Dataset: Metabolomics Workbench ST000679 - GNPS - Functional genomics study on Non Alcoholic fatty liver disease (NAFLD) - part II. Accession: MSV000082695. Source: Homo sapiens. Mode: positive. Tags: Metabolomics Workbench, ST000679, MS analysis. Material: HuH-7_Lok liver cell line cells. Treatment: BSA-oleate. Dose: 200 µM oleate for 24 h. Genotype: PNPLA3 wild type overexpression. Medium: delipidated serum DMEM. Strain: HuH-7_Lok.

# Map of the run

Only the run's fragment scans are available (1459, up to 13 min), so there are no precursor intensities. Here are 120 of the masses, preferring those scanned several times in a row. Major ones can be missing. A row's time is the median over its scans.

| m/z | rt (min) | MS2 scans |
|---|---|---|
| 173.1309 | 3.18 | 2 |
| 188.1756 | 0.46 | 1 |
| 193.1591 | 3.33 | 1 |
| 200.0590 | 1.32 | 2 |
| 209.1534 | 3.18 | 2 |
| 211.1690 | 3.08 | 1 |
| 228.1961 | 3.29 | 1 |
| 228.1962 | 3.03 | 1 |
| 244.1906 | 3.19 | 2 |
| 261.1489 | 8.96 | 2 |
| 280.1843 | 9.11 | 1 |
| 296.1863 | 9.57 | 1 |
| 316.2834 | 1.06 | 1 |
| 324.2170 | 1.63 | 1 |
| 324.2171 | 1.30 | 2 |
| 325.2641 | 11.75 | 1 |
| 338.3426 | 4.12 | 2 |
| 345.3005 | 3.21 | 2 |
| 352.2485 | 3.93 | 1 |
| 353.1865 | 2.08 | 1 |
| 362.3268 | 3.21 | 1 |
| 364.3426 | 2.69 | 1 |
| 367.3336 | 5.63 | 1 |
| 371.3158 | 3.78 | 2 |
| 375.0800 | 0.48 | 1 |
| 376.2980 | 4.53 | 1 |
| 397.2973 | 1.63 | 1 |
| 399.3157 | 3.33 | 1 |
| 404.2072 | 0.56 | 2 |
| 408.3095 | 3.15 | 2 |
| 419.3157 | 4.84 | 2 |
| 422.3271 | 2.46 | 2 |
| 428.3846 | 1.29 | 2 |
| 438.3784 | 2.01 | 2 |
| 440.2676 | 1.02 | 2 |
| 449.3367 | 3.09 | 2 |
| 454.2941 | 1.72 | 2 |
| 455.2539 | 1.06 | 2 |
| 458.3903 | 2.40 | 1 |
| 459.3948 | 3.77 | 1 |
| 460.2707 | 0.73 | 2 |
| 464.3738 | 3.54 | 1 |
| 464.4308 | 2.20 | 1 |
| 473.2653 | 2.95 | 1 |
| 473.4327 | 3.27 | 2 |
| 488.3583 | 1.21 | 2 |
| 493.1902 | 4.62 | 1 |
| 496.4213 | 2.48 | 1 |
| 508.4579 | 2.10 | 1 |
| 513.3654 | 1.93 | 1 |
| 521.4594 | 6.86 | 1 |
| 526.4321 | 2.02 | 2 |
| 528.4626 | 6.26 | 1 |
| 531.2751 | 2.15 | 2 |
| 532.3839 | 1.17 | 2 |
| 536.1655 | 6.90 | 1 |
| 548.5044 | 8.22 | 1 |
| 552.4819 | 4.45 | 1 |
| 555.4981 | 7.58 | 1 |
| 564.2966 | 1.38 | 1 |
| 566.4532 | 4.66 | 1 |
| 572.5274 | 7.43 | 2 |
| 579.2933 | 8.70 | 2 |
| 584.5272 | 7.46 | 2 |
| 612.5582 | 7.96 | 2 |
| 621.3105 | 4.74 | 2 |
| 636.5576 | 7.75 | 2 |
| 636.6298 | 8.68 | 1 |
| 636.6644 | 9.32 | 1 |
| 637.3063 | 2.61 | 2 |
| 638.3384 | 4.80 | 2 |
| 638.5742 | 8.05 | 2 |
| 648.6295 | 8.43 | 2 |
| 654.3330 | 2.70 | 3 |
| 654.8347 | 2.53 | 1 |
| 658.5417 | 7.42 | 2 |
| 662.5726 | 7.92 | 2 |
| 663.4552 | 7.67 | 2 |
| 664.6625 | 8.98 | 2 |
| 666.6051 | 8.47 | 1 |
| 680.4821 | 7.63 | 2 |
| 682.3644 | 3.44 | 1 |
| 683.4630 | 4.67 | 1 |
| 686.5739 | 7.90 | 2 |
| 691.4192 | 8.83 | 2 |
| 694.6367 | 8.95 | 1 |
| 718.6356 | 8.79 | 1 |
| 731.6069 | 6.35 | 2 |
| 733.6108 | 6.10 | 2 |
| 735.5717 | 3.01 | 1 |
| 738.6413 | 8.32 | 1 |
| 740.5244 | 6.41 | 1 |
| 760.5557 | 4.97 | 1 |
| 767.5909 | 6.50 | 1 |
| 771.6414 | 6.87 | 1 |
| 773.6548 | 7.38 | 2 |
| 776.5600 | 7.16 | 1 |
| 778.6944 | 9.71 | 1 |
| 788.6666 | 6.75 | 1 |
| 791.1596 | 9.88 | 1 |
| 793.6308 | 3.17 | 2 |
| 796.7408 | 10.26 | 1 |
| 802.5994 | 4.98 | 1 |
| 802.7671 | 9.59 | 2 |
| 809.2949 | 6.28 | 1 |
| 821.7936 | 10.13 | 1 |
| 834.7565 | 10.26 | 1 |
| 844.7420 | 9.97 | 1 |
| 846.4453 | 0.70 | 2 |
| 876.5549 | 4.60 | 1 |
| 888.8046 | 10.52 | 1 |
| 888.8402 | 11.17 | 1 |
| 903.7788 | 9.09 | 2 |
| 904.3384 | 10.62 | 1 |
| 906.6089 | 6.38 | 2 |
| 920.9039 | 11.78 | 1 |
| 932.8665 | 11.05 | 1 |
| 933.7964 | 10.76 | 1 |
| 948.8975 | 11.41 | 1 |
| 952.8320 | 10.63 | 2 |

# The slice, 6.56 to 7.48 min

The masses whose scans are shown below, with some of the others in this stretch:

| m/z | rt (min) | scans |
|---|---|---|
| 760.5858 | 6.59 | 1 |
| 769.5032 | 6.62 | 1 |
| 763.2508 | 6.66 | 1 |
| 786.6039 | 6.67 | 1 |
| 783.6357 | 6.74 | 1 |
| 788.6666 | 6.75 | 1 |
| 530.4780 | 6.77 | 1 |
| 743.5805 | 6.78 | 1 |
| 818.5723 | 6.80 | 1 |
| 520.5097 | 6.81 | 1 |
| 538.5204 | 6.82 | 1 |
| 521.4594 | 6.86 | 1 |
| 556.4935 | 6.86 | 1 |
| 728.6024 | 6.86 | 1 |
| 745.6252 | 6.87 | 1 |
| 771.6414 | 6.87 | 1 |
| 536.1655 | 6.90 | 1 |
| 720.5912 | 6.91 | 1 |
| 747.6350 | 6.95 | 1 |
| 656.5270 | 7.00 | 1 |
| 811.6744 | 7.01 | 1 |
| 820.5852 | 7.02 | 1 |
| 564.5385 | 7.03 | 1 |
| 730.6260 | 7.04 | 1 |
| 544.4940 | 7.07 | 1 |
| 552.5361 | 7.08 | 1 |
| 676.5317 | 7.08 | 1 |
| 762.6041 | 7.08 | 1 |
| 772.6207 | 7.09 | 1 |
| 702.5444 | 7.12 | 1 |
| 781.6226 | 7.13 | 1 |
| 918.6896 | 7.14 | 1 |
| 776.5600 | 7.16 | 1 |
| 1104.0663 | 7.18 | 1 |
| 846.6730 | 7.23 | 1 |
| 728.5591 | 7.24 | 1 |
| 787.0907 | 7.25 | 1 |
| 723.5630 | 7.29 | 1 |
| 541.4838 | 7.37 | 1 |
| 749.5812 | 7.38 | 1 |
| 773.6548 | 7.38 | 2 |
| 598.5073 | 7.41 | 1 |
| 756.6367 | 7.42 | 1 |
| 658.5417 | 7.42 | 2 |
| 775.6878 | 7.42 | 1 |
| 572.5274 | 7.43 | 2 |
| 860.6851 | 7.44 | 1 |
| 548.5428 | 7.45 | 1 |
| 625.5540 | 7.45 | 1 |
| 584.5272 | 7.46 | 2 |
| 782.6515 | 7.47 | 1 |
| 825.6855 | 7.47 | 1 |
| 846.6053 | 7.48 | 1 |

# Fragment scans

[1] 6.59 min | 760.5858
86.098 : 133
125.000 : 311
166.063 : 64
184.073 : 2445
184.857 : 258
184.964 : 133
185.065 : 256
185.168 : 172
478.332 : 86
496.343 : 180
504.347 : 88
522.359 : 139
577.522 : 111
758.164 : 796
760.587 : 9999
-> Fragments are those of a phosphatidylcholine. Mass fits PC 34:1, C42H82NO8P, as [M+H]+.
Peak formulas, by exact mass: 125.000: C2H6O4P+ | 184.073: C5H15NO4P+ | 496.343: C24H51NO7P+ | 760.587: precursor

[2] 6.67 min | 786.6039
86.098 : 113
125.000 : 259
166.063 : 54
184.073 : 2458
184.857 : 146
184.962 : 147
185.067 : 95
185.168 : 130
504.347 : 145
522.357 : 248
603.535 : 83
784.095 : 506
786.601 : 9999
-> Lipid: PC 36:2 (C44H84NO8P, [M+H]+).
Peak formulas, by exact mass: 125.000: C2H6O4P+ | 184.073: C5H15NO4P+ | 504.347: C26H51NO6P+ | 522.357: C26H53NO7P+ | 786.601: precursor

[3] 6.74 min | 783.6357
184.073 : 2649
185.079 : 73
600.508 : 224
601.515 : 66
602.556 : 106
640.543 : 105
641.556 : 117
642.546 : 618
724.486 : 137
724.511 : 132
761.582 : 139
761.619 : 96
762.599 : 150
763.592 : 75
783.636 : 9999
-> sphingomyelin; SM 40:3;O2; C45H87N2O6P; [M+H]+.
Peak formulas, by exact mass: 184.073: C5H15NO4P+ | 783.636: precursor

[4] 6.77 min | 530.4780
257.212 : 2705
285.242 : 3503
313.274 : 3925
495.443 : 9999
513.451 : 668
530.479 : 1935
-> diacylglycerol; DG 28:0; C31H60O5; [M+NH4]+.
Peak formulas, by exact mass: 257.212: C15H29O3+ | 285.242: C17H33O3+ | 313.274: C19H37O3+ | 495.443: C31H59O4+ | 513.451: C31H61O5+ | 530.479: precursor

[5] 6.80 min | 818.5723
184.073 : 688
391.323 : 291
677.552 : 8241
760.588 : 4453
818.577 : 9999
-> Level 4: C47H81NO8P+.
Peak formulas, by exact mass: 184.073: C5H15NO4P+ | 677.552: C45H73O4+ | 818.577: precursor

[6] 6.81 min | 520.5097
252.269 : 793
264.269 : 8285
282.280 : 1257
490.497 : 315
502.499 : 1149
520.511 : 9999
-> The ion is C34H66NO2+. (p = 1.00). Class: Sphingolipids.
Peak formulas, by exact mass: 252.269: C17H34N+ | 264.269: C18H34N+ | 282.280: C18H36NO+ | 502.499: C34H64NO+ | 520.511: precursor

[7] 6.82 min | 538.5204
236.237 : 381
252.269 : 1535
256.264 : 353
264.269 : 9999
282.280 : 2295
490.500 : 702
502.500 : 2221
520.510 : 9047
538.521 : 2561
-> ceramide; Cer 18:1;O2/16:0; C34H67NO3; [M+H]+.
Peak formulas, by exact mass: 252.269: C17H34N+ | 264.269: C18H34N+ | 282.280: C18H36NO+ | 490.500: C33H64NO+ | 502.500: C34H64NO+ | 520.510: C34H66NO2+ | 538.521: precursor

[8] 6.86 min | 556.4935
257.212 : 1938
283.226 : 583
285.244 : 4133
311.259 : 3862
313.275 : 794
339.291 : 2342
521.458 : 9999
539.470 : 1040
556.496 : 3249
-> Lipid: DG 30:1 (C33H62O5, [M+NH4]+). Only the total of carbons and double bonds is known.
Peak formulas, by exact mass: 257.212: C15H29O3+ | 283.226: C17H31O3+ | 285.244: C17H33O3+ | 311.259: C19H35O3+ | 313.275: C19H37O3+ | 339.291: C21H39O3+ | 521.458: C33H61O4+ | 539.470: C33H63O5+ | 556.496: precursor

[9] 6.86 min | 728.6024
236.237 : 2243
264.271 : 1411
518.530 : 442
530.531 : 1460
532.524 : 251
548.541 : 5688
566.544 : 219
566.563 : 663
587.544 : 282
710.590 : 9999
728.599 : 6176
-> Ion C42H82NO8+, likely [M+H]+ of C42H81NO8; structure open. (p = 0.97). Class: Sphingolipids.
Peak formulas, by exact mass: 236.237: C16H30N+ | 518.530: C35H68NO+ | 530.531: C36H68NO+ | 548.541: C36H70NO2+ | 710.590: C42H80NO7+ | 728.599: precursor

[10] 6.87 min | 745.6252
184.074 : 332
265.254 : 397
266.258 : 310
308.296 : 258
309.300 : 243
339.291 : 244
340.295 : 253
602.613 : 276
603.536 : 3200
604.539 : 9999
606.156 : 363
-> Ion formula probably C42H86N2O6P+.

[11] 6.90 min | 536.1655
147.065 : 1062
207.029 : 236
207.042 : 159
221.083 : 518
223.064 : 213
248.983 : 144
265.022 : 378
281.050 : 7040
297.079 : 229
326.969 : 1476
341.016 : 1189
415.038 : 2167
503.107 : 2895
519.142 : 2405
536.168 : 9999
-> Reads as siloxane background ion. (p = 0.95)

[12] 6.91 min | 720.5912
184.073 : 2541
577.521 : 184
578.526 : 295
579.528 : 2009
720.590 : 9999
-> Ion C40H83NO7P+, likely [M+H]+ of C40H82NO7P; structure open. (p = 0.84). Class: Glycerophospholipids.
Peak formulas, by exact mass: 184.073: C5H15NO4P+ | 577.521: C37H69O4+ | 578.526: C33H73NO4P+ | 720.590: precursor

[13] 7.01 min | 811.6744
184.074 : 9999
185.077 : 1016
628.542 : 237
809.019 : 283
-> A weak lead: SM 42:3;O2, C47H91N2O6P, [M+H]+. A better scan would help confirm this. (p = 0.59).
Peak formulas, by exact mass: 184.074: C5H15NO4P+

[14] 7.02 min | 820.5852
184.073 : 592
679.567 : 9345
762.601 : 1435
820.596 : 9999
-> Ion formula probably C47H83NO8P+. (p = 0.88). Class: Glycerophospholipids.
Peak formulas, by exact mass: 184.073: C5H15NO4P+ | 679.567: C45H75O4+

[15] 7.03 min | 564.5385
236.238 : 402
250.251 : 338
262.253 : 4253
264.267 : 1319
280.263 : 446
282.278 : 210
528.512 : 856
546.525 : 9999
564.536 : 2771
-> A weak lead: Cer 36:2;O2, C36H69NO3, [M+H]+. (p = 0.58).
Peak formulas, by exact mass: 236.238: C16H30N+ | 262.253: C18H32N+ | 280.263: C18H34NO+ | 528.512: C36H66NO+ | 546.525: C36H68NO2+ | 564.536: precursor

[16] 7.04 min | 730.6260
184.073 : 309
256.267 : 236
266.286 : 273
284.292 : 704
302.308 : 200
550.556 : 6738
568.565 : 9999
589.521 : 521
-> Probably HexCer 36:0;O2, C42H83NO8, as [M+H]+. (p = 0.81).
Peak formulas, by exact mass: 550.556: C36H72NO2+ | 568.565: C36H74NO3+

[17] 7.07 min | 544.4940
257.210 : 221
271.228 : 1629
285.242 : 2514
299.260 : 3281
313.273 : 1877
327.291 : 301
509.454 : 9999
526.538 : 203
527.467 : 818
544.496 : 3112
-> The ion is C32H66NO5+.

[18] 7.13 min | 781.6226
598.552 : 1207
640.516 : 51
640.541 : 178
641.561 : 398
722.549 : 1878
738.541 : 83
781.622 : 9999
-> Probably SM 38:1;O2, C43H87N2O6P, as [M+Na]+. Another ion of the same compound would help confirm this. (p = 0.86).
Peak formulas, by exact mass: 598.552: C38H73NNaO2+ | 722.549: C40H78NNaO6P+ | 781.622: precursor

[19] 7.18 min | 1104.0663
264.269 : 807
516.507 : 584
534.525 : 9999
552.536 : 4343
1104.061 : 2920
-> Ion formula probably C70H139N2O6+. Much of the strong signal is not assigned to this ion.

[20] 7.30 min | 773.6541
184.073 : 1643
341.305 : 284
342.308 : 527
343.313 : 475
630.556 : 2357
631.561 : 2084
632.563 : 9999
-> A weak lead: SM 39:1;O2, C44H89N2O6P, [M+H]+. A better scan would help confirm this. (p = 0.58).
Peak formulas, by exact mass: 184.073: C5H15NO4P+ | 630.556: C37H77NO4P+

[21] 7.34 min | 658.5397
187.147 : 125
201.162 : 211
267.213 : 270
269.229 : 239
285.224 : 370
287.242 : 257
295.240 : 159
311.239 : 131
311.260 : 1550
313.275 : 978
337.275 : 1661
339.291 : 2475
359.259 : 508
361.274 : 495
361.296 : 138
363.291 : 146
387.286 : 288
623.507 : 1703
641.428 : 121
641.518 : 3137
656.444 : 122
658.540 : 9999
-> The ion is C41H72NO5+. (p = 1.00). Class: Glycerolipids.
Peak formulas, by exact mass: 311.239: C22H31O+ | 311.260: C22H33N+• | 313.275: C19H37O3+ | 337.275: C21H37O3+ | 339.291: C21H39O3+ | 359.259: C23H35O3+ | 361.274: C23H37O3+ | 361.296: C20H41O5+ | 363.291: C23H39O3+ | 623.507: C41H67O4+ | 658.540: precursor

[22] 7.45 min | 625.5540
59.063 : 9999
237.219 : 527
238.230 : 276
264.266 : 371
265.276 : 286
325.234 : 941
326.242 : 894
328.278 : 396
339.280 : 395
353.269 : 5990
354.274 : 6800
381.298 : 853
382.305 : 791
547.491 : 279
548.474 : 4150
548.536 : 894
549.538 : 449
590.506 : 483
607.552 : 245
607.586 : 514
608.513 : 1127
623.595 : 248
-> The ion is C37H73N2O5+. Another ion of the same compound would help confirm this.

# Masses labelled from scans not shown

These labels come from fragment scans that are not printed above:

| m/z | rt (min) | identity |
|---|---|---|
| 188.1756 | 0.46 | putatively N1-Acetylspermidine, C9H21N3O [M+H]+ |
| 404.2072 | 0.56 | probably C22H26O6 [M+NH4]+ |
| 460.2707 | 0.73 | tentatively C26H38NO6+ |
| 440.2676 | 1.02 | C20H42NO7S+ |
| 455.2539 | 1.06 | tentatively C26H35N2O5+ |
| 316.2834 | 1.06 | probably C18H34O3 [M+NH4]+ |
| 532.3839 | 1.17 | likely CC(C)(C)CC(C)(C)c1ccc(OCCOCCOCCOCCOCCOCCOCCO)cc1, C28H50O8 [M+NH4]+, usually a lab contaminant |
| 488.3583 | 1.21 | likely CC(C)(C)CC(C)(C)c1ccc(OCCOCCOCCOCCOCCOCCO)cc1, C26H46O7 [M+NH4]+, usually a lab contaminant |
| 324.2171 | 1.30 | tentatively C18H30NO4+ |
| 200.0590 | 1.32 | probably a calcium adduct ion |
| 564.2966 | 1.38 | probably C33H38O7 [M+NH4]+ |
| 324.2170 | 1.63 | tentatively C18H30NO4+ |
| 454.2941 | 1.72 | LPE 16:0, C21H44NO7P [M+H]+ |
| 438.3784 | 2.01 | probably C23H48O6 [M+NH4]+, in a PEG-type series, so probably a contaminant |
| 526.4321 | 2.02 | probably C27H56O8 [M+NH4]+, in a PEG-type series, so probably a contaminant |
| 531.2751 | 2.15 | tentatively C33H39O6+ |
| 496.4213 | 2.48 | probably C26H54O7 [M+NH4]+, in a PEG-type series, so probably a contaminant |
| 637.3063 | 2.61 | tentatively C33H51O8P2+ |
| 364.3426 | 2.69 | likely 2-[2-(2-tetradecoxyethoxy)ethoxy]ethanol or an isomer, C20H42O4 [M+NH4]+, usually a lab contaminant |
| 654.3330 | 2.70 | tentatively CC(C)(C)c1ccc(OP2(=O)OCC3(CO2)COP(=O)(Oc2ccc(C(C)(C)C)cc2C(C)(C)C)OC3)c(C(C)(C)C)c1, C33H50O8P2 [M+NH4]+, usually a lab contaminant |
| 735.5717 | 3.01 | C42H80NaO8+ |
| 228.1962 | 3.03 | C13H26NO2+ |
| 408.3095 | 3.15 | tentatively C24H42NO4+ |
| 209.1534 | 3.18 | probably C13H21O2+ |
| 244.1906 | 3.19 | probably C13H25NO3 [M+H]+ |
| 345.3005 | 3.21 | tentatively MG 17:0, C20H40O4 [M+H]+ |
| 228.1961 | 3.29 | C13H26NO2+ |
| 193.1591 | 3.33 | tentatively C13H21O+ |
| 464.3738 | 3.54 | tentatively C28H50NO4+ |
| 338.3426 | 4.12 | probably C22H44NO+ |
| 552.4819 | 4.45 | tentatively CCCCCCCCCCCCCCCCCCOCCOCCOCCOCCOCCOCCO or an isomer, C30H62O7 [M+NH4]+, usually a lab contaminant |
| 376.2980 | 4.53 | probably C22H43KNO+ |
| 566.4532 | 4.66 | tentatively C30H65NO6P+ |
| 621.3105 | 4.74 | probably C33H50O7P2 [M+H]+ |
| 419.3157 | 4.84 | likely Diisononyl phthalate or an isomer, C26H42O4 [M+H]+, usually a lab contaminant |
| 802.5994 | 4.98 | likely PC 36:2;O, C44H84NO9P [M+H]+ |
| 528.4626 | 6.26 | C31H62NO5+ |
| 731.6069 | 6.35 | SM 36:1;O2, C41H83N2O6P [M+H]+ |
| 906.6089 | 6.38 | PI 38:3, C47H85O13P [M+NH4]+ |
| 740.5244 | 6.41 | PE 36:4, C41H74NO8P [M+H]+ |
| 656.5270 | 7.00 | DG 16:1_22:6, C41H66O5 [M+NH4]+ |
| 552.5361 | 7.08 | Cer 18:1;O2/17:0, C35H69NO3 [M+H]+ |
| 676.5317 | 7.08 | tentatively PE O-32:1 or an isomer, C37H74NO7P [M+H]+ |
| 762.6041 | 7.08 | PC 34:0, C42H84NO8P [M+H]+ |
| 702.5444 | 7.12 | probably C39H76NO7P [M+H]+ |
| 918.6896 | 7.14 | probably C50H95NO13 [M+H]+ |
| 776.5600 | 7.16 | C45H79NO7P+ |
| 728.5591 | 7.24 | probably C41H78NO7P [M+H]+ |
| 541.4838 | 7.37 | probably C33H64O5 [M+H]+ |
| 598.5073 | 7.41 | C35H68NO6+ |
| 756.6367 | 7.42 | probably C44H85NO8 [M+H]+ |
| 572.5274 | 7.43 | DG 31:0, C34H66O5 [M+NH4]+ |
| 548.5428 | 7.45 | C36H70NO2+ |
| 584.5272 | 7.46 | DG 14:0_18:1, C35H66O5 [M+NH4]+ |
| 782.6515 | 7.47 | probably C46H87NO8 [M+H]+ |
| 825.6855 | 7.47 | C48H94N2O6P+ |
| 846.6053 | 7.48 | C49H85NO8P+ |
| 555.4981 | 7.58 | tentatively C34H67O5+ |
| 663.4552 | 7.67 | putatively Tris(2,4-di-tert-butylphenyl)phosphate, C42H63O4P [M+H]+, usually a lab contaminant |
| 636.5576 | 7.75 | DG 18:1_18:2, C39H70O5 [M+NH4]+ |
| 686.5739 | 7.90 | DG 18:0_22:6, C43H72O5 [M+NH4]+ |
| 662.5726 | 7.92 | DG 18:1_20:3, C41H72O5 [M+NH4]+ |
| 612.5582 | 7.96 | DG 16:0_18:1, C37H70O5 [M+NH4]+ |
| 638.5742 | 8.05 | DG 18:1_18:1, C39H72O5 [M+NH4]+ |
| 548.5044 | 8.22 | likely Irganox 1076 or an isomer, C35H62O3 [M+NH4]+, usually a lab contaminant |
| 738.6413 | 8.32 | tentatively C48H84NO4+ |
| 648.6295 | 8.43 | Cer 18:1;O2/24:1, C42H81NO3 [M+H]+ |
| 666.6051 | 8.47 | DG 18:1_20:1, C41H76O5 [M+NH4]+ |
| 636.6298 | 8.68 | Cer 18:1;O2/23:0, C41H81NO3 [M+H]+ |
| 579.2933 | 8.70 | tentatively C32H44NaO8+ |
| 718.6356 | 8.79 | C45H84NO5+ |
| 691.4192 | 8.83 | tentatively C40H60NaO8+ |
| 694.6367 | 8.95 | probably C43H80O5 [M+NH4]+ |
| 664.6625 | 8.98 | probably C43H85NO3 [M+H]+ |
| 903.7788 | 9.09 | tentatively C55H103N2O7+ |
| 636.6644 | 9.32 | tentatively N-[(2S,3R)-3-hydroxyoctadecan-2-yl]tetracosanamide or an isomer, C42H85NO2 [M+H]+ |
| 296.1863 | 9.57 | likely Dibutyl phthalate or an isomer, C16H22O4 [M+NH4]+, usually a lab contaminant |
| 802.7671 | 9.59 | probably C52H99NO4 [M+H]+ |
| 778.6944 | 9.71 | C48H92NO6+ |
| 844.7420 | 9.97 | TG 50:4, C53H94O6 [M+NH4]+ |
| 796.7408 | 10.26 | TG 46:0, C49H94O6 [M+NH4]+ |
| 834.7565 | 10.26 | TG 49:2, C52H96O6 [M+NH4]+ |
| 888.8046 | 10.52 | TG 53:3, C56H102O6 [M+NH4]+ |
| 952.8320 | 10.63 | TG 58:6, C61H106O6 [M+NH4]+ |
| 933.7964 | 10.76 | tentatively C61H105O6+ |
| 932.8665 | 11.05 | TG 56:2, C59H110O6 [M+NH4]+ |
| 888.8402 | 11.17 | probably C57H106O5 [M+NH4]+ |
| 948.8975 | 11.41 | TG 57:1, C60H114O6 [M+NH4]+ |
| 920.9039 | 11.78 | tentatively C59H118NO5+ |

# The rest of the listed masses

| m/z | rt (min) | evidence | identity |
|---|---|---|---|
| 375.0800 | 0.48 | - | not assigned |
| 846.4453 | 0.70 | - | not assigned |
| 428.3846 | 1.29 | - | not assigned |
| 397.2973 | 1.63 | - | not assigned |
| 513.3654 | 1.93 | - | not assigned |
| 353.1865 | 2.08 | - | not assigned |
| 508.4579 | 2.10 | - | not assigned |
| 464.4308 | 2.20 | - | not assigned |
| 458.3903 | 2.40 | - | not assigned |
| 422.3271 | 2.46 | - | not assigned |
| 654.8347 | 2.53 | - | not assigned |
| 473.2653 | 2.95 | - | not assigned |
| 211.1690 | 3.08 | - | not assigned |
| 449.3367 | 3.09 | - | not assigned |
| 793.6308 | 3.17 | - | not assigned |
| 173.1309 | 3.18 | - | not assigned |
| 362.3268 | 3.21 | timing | probably [M+NH4]+ of the molecule that gives 345.3005 (tentatively MG 17:0) |
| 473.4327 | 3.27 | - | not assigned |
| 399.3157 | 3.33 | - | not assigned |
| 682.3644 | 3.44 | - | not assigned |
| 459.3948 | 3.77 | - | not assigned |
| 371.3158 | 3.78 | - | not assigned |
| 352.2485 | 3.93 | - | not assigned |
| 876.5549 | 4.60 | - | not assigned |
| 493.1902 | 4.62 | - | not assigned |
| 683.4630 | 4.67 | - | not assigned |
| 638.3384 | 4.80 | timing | probably [M+NH4]+ of the molecule that gives 621.3105 (C33H50O7P2) |
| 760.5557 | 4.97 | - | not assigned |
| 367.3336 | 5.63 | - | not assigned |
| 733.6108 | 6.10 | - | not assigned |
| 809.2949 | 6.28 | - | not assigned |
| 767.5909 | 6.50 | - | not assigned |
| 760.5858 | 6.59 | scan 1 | PC 34:1, C42H82NO8P [M+H]+ |
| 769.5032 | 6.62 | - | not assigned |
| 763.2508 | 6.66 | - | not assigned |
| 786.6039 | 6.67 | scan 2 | PC 36:2, C44H84NO8P [M+H]+ |
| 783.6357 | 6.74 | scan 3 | SM 40:3;O2, C45H87N2O6P [M+H]+ |
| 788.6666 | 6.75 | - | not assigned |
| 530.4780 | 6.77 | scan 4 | DG 28:0, C31H60O5 [M+NH4]+ |
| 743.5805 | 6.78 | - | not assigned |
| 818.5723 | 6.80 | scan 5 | C47H81NO8P+ |
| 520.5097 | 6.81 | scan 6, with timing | probably [M+H-H2O]+ of the molecule that gives 538.5204 (Cer 18:1;O2/16:0) |
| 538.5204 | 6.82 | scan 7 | Cer 18:1;O2/16:0, C34H67NO3 [M+H]+ |
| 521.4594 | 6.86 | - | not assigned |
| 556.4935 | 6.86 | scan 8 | DG 30:1, C33H62O5 [M+NH4]+ |
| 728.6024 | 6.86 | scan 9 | probably C42H81NO8 [M+H]+ |
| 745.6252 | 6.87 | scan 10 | tentatively C42H86N2O6P+ |
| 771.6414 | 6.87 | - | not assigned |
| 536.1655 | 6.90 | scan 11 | probably a siloxane background ion |
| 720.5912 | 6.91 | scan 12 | probably C40H82NO7P [M+H]+ |
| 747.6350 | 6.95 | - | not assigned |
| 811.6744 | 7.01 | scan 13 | tentatively SM 42:3;O2, C47H91N2O6P [M+H]+ |
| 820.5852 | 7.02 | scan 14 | tentatively C47H83NO8P+ |
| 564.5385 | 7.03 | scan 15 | tentatively Cer 36:2;O2, C36H69NO3 [M+H]+ |
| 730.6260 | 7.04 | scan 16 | likely HexCer 36:0;O2, C42H83NO8 [M+H]+ |
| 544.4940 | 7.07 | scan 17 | probably C32H66NO5+ |
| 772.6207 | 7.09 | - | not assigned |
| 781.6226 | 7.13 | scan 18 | likely SM 38:1;O2, C43H87N2O6P [M+Na]+ |
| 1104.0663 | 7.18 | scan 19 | tentatively C70H139N2O6+ (the spectrum may be mixed) |
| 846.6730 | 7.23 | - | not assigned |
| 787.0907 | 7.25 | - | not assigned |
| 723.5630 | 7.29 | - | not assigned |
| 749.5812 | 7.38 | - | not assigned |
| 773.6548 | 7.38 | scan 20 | tentatively SM 39:1;O2, C44H89N2O6P [M+H]+ |
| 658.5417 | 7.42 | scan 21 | C41H72NO5+ |
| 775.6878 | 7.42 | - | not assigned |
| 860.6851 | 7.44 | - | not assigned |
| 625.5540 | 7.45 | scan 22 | probably C37H73N2O5+ |
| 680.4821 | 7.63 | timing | probably [M+NH4]+ of the molecule that gives 663.4552 (putatively Tris(2,4-di-tert-butylphenyl)phosphate), usually a lab contaminant |
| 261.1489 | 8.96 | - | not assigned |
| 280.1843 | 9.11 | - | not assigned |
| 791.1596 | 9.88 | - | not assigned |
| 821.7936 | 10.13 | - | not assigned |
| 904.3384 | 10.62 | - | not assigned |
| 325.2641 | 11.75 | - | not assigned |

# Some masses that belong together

- At 3.21 min, 2 masses probably come from one molecule, tentatively MG 17:0 (C20H40O4): 345.3005 [M+H]+ and 362.3268 [M+NH4]+.
- At 4.74 min, 2 masses probably come from one molecule, C33H50O7P2: 621.3105 [M+H]+ and 638.3384 [M+NH4]+.
- At 6.82 min, 2 masses probably come from one molecule, Cer 18:1;O2/16:0 (C34H67NO3): 538.5204 [M+H]+ and 520.5097 [M+H-H2O]+.
- At 7.67 min, 2 masses probably come from one molecule, putatively Tris(2,4-di-tert-butylphenyl)phosphate (C42H63O4P), usually a lab contaminant: 663.4552 [M+H]+ and 680.4821 [M+NH4]+.